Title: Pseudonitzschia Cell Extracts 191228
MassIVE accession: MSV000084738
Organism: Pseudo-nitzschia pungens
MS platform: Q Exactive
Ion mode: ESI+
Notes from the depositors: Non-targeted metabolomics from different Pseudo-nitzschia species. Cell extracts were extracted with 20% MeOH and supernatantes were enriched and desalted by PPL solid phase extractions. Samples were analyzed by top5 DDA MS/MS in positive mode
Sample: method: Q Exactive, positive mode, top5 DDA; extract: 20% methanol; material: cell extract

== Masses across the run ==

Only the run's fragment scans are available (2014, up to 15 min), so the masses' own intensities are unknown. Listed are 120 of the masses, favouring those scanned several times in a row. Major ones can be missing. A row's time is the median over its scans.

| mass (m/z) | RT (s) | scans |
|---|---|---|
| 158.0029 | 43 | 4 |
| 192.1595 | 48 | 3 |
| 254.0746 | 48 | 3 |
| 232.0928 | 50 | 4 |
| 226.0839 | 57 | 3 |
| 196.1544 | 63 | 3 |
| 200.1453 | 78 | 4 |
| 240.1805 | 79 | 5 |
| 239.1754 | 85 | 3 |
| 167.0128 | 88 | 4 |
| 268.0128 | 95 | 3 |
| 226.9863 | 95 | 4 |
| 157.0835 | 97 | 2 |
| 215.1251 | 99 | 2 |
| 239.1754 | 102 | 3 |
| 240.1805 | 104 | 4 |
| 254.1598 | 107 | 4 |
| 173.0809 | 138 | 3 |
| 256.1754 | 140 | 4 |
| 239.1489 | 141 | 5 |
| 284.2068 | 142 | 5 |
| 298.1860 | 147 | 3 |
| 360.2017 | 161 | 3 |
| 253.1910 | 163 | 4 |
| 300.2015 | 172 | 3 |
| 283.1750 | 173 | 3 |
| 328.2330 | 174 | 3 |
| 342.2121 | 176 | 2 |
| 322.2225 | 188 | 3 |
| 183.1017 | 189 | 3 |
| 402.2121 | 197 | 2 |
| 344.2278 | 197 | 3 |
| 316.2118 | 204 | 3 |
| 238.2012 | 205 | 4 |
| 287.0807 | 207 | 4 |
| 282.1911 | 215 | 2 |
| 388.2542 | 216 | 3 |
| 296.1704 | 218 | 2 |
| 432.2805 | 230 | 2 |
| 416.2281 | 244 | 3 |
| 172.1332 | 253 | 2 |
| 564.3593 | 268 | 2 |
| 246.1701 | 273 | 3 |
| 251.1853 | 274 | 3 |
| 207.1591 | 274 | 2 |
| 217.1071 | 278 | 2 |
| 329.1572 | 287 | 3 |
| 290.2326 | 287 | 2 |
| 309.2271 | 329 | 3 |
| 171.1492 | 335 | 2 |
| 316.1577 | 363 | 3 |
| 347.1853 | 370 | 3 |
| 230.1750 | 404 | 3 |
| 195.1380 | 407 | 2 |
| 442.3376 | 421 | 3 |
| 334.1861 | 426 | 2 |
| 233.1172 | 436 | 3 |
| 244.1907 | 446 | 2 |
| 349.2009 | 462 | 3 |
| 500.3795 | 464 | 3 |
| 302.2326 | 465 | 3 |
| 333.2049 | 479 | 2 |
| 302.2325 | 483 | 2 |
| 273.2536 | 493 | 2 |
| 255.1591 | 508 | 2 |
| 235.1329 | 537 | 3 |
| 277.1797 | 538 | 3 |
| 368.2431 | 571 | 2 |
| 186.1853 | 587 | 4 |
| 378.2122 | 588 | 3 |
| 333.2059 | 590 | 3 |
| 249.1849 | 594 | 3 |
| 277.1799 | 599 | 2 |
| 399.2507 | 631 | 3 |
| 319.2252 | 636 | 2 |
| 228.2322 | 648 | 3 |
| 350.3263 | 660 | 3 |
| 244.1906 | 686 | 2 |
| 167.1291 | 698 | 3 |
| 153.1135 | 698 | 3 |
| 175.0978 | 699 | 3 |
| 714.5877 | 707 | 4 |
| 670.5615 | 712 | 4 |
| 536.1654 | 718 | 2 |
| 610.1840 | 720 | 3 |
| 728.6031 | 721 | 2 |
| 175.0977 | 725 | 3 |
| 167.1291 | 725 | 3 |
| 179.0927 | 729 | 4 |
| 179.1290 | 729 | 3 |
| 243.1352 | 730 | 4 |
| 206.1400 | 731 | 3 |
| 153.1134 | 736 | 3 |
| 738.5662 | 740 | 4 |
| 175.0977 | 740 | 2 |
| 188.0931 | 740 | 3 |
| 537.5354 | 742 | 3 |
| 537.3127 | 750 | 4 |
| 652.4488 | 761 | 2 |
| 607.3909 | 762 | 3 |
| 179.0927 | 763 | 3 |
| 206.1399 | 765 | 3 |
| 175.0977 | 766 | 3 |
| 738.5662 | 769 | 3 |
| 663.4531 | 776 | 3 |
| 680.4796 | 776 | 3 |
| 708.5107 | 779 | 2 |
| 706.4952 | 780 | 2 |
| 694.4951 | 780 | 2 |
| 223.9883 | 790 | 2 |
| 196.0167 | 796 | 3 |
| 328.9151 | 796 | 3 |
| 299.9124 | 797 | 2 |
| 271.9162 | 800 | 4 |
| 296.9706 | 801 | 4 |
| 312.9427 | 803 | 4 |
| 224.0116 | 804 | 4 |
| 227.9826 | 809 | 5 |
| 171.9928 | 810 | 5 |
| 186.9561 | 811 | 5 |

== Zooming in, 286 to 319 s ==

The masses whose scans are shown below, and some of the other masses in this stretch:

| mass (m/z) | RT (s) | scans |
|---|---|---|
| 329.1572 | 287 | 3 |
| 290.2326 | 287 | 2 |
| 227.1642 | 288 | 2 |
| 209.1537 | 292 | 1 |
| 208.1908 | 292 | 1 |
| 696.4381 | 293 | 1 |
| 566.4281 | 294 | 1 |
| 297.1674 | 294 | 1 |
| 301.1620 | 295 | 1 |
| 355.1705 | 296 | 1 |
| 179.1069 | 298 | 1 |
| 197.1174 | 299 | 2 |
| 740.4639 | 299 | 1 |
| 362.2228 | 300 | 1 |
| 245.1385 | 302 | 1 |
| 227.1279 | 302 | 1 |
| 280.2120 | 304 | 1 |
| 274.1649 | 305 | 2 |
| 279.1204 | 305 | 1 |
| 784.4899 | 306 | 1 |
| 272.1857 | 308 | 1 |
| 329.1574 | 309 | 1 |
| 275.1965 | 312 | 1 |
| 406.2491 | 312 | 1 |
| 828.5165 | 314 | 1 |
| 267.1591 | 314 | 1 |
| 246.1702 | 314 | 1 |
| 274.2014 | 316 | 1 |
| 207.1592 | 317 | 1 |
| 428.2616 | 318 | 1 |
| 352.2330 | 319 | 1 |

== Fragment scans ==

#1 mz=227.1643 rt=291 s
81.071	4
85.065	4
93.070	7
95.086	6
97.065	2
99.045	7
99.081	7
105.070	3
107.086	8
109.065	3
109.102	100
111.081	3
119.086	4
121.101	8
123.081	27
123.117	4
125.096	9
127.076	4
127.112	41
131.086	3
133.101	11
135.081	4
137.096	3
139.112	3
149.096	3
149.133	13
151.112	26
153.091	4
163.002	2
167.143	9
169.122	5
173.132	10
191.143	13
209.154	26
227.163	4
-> The ion is C13H23O3+. (p = 1.00).
Peak assignments:
m/z 227.163 precursor
m/z 209.154 C13H21O2+ loss of H2O
m/z 191.143 C13H19O+ loss of 2 H2O
m/z 173.132 C13H17+ loss of 3 H2O
m/z 169.122 C10H17O2+ loss of C3H6O
m/z 167.143 C11H19O+ loss of C2H4O2
m/z 151.112 C10H15O+ loss of C3H8O2
m/z 149.133 C11H17+ loss of C2H6O3
m/z 133.101 C10H13+
m/z 127.112 C8H15O+
m/z 127.076 C7H11O2+
m/z 125.096 C8H13O+
m/z 123.117 C9H15+
m/z 123.081 C8H11O+
m/z 121.101 C9H13+
m/z 109.102 C8H13+
m/z 107.086 C8H11+
m/z 99.081 C6H11O+
m/z 99.045 C5H7O2+
m/z 95.086 C7H11+
m/z 93.070 C7H9+
m/z 85.065 C5H9O+

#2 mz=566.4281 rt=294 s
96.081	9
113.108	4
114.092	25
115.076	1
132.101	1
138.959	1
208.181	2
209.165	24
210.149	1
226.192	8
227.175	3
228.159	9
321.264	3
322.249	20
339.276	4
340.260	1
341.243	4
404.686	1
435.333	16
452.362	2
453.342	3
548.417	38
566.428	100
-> Tentatively O=C1CCCCCNC(=O)CCCCCNC(=O)CCCCCNC(=O)CCCCCNC(=O)CCCCCN1 (C30H55N5O5, [M+H]+). (p = 0.58).
Peak assignments:
m/z 566.428 precursor
m/z 548.417 C30H54N5O4+ loss of H2O
m/z 435.333 C24H43N4O3+
m/z 341.243 C18H33N2O4+
m/z 339.276 C18H35N4O2+
m/z 322.249 C18H32N3O2+
m/z 321.264 C17H37O5+
m/z 228.159 C12H22NO3+
m/z 227.175 C12H23N2O2+
m/z 226.192 C12H24N3O+
m/z 209.165 C12H21N2O+
m/z 208.181 C12H22N3+
m/z 114.092 C6H12NO+
m/z 113.108 C6H13N2+
m/z 96.081 C6H10N+
Possible structures for C30H55N5O5 [M+H]+ (probability):
O=C1CCCCCNC(=O)CCCCCNC(=O)CCCCCNC(=O)CCCCCNC(=O)CCCCCN1 (0.58)
not listed (0.42)

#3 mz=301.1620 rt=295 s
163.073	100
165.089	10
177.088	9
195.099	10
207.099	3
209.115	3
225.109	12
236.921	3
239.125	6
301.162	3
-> Ion C11H21N6O4+, likely [M+H]+ of C11H20N6O4; structure open. (p = 0.94).
Peak assignments:
m/z 301.162 precursor
m/z 239.125 C9H15N6O2+ loss of C2H6O2
m/z 225.109 C8H13N6O2+ loss of C3H8O2
m/z 195.099 C7H11N6O+
m/z 165.089 C6H9N6+
m/z 163.073 C6H7N6+
Possible structures (probability):
COCNc1nc(N(CO)COC)nc(N(CO)COC)n1 as [M+H-H2O]+ (0.18)
COCNc1nc(NC(C)=O)nc(N(COC)COC)n1 as [M+H]+ (0.07)
COCN(CO)c1nc(NCO)nc(N(COC)COC)n1 as [M+H-H2O]+ (0.06)
COCNc1nc(N(C)COC)nc(N(C=O)COC)n1 as [M+H]+ (0.04)
not listed (0.65)

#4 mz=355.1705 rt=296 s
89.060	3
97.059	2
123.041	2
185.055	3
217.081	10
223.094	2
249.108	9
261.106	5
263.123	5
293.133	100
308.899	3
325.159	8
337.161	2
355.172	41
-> Ion formula probably C12H24N6NaO5+. (p = 0.67).
Peak assignments:
m/z 355.172 precursor
m/z 325.159 C11H22N6NaO4+ loss of CH2O
m/z 293.133 C10H18N6NaO3+ loss of C2H6O2
m/z 263.123 C9H16N6NaO2+ loss of C3H8O3
m/z 249.108 C8H14N6NaO2+
m/z 217.081 C6H14N2NaO5+
Possible structures for C12H24N6O5 [M+Na]+ (probability):
COCN(COC)c1nc(NCO)nc(N(COC)COC)n1 (0.20)
COCNc1nc(N(CO)COC)nc(N(COC)COC)n1 (0.15)
not listed (0.65)

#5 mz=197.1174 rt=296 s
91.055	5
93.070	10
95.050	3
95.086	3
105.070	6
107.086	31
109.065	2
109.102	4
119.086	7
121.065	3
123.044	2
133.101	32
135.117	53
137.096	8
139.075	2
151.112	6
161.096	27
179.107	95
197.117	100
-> Putatively Loliolide (C11H16O3, [M+H]+): CC1(C)CC(O)CC2(C)OC(=O)C=C12.
Peak assignments:
m/z 197.117 precursor
m/z 179.107 C11H15O2+ loss of H2O
m/z 161.096 C11H13O+ loss of 2 H2O
m/z 151.112 C10H15O+ loss of CH2O2
m/z 137.096 C9H13O+ loss of C2H4O2
m/z 135.117 C10H15+ loss of CH2O3
m/z 133.101 C10H13+ loss of CH2O2 + H2O
m/z 123.044 C7H7O2+ loss of C4H10O
m/z 121.065 C8H9O+ loss of C3H8O2
m/z 119.086 C9H11+ loss of C2H6O3
m/z 109.102 C8H13+ loss of C3H4O3
m/z 109.065 C7H9O+ loss of C4H8O2
m/z 107.086 C8H11+ loss of C3H6O3
m/z 105.070 C8H9+ loss of C3H8O3
m/z 95.086 C7H11+
m/z 95.050 C6H7O+
m/z 93.070 C7H9+
m/z 91.055 C7H7+

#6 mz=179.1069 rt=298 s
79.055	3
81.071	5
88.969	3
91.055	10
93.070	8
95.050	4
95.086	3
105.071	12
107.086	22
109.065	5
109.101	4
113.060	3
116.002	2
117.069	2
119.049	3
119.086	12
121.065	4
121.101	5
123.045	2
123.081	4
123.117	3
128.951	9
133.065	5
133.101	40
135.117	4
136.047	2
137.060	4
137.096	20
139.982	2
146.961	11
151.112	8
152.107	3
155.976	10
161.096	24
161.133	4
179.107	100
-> Elutes with scan 5, and together they fit one molecule, C11H16O3, as [M+H]+ there and [M+H-H2O]+ here. That would make the ion C11H15O2+.
Peak assignments:
m/z 179.107 precursor
m/z 161.096 C11H13O+ loss of H2O
m/z 151.112 C10H15O+ loss of CO
m/z 137.096 C9H13O+ loss of C2H2O
m/z 137.060 C8H9O2+ loss of C3H6
m/z 135.117 C10H15+ loss of CO2
m/z 133.101 C10H13+ loss of CH2O2
m/z 133.065 C9H9O+ loss of C2H6O
m/z 123.117 C9H15+ loss of C2O2
m/z 123.081 C8H11O+ loss of C3H4O
m/z 123.045 C7H7O2+ loss of C4H8
m/z 121.101 C9H13+ loss of C2H2O2
m/z 121.065 C8H9O+ loss of C3H6O
m/z 119.086 C9H11+ loss of C2H4O2
m/z 119.049 C8H7O+ loss of C3H8O
m/z 113.060 C6H9O2+ loss of C5H6
m/z 109.101 C8H13+ loss of C3H2O2
m/z 109.065 C7H9O+ loss of C4H6O
m/z 107.086 C8H11+ loss of C3H4O2
m/z 105.071 C8H9+ loss of C3H6O2
m/z 95.086 C7H11+ loss of C4H4O2
m/z 95.050 C6H7O+ loss of C5H8O
m/z 93.070 C7H9+ loss of C4H6O2
m/z 91.055 C7H7+ loss of C4H8O2
m/z 81.071 C6H9+ loss of C5H6O2
m/z 79.055 C6H7+

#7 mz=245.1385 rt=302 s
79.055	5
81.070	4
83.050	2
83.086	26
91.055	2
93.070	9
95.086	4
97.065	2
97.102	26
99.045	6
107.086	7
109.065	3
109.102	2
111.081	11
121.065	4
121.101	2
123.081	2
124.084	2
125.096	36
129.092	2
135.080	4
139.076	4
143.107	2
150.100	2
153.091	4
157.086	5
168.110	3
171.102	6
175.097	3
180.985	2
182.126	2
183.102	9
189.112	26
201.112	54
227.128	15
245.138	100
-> The ion is C12H21O5+. (p = 0.99).
Peak assignments:
m/z 245.138 precursor
m/z 227.128 C12H19O4+ loss of H2O
m/z 201.112 C10H17O4+ loss of C2H4O
m/z 189.112 C9H17O4+ loss of C3H4O
m/z 183.102 C10H15O3+ loss of C2H6O2
m/z 175.097 C8H15O4+ loss of C4H6O
m/z 171.102 C9H15O3+ loss of C3H6O2
m/z 157.086 C8H13O3+ loss of C4H8O2
m/z 153.091 C9H13O2+ loss of C3H8O3
m/z 139.076 C8H11O2+
m/z 135.080 C9H11O+
m/z 129.092 C7H13O2+
m/z 125.096 C8H13O+
m/z 121.065 C8H9O+
m/z 111.081 C7H11O+
m/z 109.065 C7H9O+
m/z 107.086 C8H11+
m/z 99.045 C5H7O2+
m/z 97.102 C7H13+
m/z 95.086 C7H11+
m/z 93.070 C7H9+
m/z 83.086 C6H11+
m/z 81.070 C6H9+
m/z 79.055 C6H7+

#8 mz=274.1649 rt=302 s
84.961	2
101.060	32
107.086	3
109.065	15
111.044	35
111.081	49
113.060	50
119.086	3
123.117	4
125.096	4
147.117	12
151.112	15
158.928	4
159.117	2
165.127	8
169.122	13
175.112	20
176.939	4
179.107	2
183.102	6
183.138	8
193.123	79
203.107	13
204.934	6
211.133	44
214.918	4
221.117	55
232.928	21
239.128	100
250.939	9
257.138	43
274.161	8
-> The ion is C13H24NO5+. (p = 1.00).
Peak assignments:
m/z 257.138 C13H21O5+ loss of NH3
m/z 239.128 C13H19O4+ loss of H2O + NH3
m/z 221.117 C13H17O3+ loss of 2 H2O + NH3
m/z 211.133 C12H19O3+ loss of CH5NO2
m/z 203.107 C13H15O2+
m/z 193.123 C12H17O2+
m/z 183.138 C11H19O2+ loss of C2H5NO3
m/z 183.102 C10H15O3+ loss of C3H9NO2
m/z 175.112 C12H15O+
m/z 169.122 C10H17O2+
m/z 165.127 C11H17O+
m/z 151.112 C10H15O+
m/z 147.117 C11H15+
m/z 123.117 C9H15+
m/z 113.060 C6H9O2+
m/z 111.081 C7H11O+
m/z 111.044 C6H7O2+
m/z 109.065 C7H9O+
m/z 101.060 C5H9O2+

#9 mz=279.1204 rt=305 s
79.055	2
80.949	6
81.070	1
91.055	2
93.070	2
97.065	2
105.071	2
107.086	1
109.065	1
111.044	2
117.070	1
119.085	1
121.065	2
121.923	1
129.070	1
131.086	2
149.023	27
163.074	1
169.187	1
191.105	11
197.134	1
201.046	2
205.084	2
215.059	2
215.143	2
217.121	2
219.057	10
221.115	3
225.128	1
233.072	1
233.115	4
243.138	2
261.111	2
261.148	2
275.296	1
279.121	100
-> Ion C13H20NaO5+, likely [M+Na]+ of C13H20O5; structure open. This ion alone may not settle the call. (p = 0.92).
Peak assignments:
m/z 279.121 precursor
m/z 261.111 C13H18NaO4+ loss of H2O
m/z 233.115 C12H18NaO3+ loss of CH2O2
m/z 221.115 C11H18NaO3+ loss of C2H2O2
m/z 217.121 C12H18NaO2+ loss of CH2O3
m/z 205.084 C10H14NaO3+ loss of C3H6O2
m/z 191.105 C10H16NaO2+ loss of C3H4O3
m/z 163.074 C8H12NaO2+
m/z 149.023 C8H5O3+
m/z 131.086 C10H11+
m/z 129.070 C10H9+
m/z 121.065 C8H9O+
m/z 119.085 C9H11+
m/z 117.070 C9H9+
m/z 111.044 C6H7O2+
m/z 109.065 C7H9O+
m/z 107.086 C8H11+
m/z 105.071 C8H9+
m/z 97.065 C6H9O+
m/z 93.070 C7H9+
m/z 91.055 C7H7+
m/z 81.070 C6H9+
m/z 79.055 C6H7+

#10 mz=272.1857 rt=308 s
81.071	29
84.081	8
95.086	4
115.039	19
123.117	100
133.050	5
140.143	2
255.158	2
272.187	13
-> The ion is C14H26NO4+. (p = 1.00).
Peak assignments:
m/z 272.187 precursor
m/z 133.050 C5H9O4+
m/z 123.117 C9H15+
m/z 115.039 C5H7O3+
m/z 95.086 C7H11+
m/z 84.081 C5H10N+
m/z 81.071 C6H9+

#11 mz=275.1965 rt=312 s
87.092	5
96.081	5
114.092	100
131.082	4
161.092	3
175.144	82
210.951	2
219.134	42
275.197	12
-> Ion C13H27N2O4+, likely [M+H]+ of C13H26N2O4; structure open. (p = 0.91).
Peak assignments:
m/z 275.197 precursor
m/z 219.134 C9H19N2O4+ loss of C4H8
m/z 175.144 C8H19N2O2+
m/z 114.092 C6H12NO+
m/z 96.081 C6H10N+
m/z 87.092 C4H11N2+

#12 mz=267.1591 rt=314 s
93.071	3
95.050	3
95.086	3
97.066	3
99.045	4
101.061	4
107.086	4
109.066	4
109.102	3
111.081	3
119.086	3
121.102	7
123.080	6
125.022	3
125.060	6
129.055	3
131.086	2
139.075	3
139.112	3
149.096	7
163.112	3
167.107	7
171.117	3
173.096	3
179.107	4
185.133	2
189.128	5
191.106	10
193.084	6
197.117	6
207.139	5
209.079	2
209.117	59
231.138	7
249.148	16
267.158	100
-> The ion is C15H23O4+. (p = 1.00).
Peak assignments:
m/z 267.158 precursor
m/z 249.148 C15H21O3+ loss of H2O
m/z 231.138 C15H19O2+ loss of 2 H2O
m/z 209.117 C12H17O3+ loss of C3H6O
m/z 207.139 C13H19O2+ loss of C2H4O2
m/z 197.117 C11H17O3+ loss of C4H6O
m/z 191.106 C12H15O2+ loss of C3H8O2
m/z 189.128 C13H17O+ loss of C2H6O3
m/z 179.107 C11H15O2+ loss of C4H8O2
m/z 173.096 C12H13O+
m/z 171.117 C13H15+
m/z 167.107 C10H15O2+
m/z 163.112 C11H15O+
m/z 149.096 C10H13O+
m/z 139.112 C9H15O+
m/z 139.075 C8H11O2+
m/z 131.086 C10H11+
m/z 129.055 C6H9O3+
m/z 125.060 C7H9O2+
m/z 123.080 C8H11O+
m/z 121.102 C9H13+
m/z 119.086 C9H11+
m/z 111.081 C7H11O+
m/z 109.102 C8H13+
m/z 109.066 C7H9O+
m/z 107.086 C8H11+
m/z 101.061 C5H9O2+
m/z 99.045 C5H7O2+
m/z 97.066 C6H9O+
m/z 95.086 C7H11+
m/z 95.050 C6H7O+
m/z 93.071 C7H9+

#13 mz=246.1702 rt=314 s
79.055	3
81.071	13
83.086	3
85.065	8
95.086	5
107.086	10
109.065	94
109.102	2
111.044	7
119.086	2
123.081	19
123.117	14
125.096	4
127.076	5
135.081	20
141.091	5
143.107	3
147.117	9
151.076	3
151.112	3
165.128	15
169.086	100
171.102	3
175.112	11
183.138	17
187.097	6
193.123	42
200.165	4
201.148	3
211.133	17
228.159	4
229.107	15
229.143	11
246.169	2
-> The ion is C12H24NO4+. (p = 1.00).
Peak assignments:
m/z 246.169 precursor
m/z 229.143 C12H21O4+ loss of NH3
m/z 211.133 C12H19O3+ loss of H2O + NH3
m/z 200.165 C11H22NO2+ loss of CH2O2
m/z 193.123 C12H17O2+ loss of 2 H2O + NH3
m/z 187.097 C9H15O4+ loss of C3H9N
m/z 183.138 C11H19O2+ loss of CH5NO2
m/z 175.112 C12H15O+
m/z 169.086 C9H13O3+
m/z 165.128 C11H17O+
m/z 147.117 C11H15+
m/z 141.091 C8H13O2+
m/z 135.081 C9H11O+
m/z 127.076 C7H11O2+
m/z 125.096 C8H13O+
m/z 123.117 C9H15+
m/z 123.081 C8H11O+
m/z 111.044 C6H7O2+
m/z 109.065 C7H9O+
m/z 107.086 C8H11+
m/z 95.086 C7H11+
m/z 85.065 C5H9O+
m/z 81.071 C6H9+

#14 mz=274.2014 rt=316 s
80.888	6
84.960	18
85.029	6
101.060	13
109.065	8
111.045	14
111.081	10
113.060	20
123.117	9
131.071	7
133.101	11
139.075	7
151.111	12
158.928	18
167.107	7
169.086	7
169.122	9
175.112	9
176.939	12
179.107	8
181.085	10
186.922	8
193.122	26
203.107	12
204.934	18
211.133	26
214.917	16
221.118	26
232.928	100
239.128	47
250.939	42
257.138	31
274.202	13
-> The ion is C14H28NO4+. A better scan would help confirm this. Some main peaks are unassigned, so the spectrum may be mixed.

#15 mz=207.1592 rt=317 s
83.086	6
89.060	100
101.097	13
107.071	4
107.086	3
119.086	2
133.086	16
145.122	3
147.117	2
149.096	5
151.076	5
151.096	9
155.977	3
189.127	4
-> Best structure, with high confidence: Triethylene glycol monobutyl ether, CCCCOCCOCCOCCO (C10H22O4, [M+H]+). (p = 0.96).
Peak assignments:
m/z 151.096 C6H15O4+ (piece *OCCOCCOCCO)
m/z 133.086 C6H13O3+ (piece *CCOCCOCCO)
m/z 107.071 C4H11O3+ (piece *OCCOCCO)
m/z 101.097 C6H13O+ (piece *CCOCCCC)
m/z 89.060 C4H9O2+ (piece *CCOCCO)
m/z 83.086 C6H11+
Possible structures for C10H22O4 [M+H]+ (probability):
Triethylene glycol monobutyl ether, CCCCOCCOCCOCCO (0.96)
not listed (0.04)

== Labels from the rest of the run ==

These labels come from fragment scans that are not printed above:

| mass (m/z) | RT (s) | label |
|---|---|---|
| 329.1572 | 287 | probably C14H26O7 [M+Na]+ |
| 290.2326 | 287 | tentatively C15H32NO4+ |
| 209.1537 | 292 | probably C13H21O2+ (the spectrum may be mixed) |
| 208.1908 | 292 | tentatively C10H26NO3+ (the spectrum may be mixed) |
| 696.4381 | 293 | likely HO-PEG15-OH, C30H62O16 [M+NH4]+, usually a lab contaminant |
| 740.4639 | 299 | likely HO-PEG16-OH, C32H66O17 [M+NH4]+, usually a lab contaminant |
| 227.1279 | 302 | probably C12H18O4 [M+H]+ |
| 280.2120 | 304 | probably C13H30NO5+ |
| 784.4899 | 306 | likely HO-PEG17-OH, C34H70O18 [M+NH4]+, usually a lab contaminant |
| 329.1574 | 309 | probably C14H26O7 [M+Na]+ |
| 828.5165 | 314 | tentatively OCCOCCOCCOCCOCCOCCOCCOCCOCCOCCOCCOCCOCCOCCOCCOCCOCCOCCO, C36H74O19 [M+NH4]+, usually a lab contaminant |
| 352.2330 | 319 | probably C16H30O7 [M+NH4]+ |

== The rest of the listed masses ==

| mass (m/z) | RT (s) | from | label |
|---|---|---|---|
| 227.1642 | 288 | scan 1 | C13H23O3+ |
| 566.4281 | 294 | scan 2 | tentatively O=C1CCCCCNC(=O)CCCCCNC(=O)CCCCCNC(=O)CCCCCNC(=O)CCCCCN1, C30H55N5O5 [M+H]+, usually a lab contaminant |
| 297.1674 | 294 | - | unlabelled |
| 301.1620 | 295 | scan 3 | probably C11H20N6O4 [M+H]+ |
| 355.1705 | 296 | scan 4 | tentatively C12H24N6NaO5+ |
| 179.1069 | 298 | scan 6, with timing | probably [M+H-H2O]+ of the molecule that gives 197.1174 (putatively Loliolide) |
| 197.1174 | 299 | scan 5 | putatively Loliolide, C11H16O3 [M+H]+ |
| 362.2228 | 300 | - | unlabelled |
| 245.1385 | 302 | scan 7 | C12H21O5+ |
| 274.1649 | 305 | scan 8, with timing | probably [M+NH4]+ of the molecule that gives 279.1204 (C13H20O5) |
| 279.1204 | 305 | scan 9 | probably C13H20O5 [M+Na]+ |
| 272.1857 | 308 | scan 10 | C14H26NO4+ |
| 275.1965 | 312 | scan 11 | probably C13H26N2O4 [M+H]+ |
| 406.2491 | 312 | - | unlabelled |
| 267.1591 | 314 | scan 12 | C15H23O4+ |
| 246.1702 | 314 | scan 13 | C12H24NO4+ |
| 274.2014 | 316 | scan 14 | probably C14H28NO4+ (the spectrum may be mixed) |
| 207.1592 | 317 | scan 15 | Triethylene glycol monobutyl ether, C10H22O4 [M+H]+, usually a lab contaminant |
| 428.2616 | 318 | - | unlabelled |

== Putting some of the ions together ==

- At 299 s, 2 masses probably come from one molecule, putatively Loliolide (C11H16O3): 197.1174 [M+H]+ and 179.1069 [M+H-H2O]+.
- At 305 s, 2 masses probably come from one molecule, C13H20O5: 279.1204 [M+Na]+ and 274.1649 [M+NH4]+.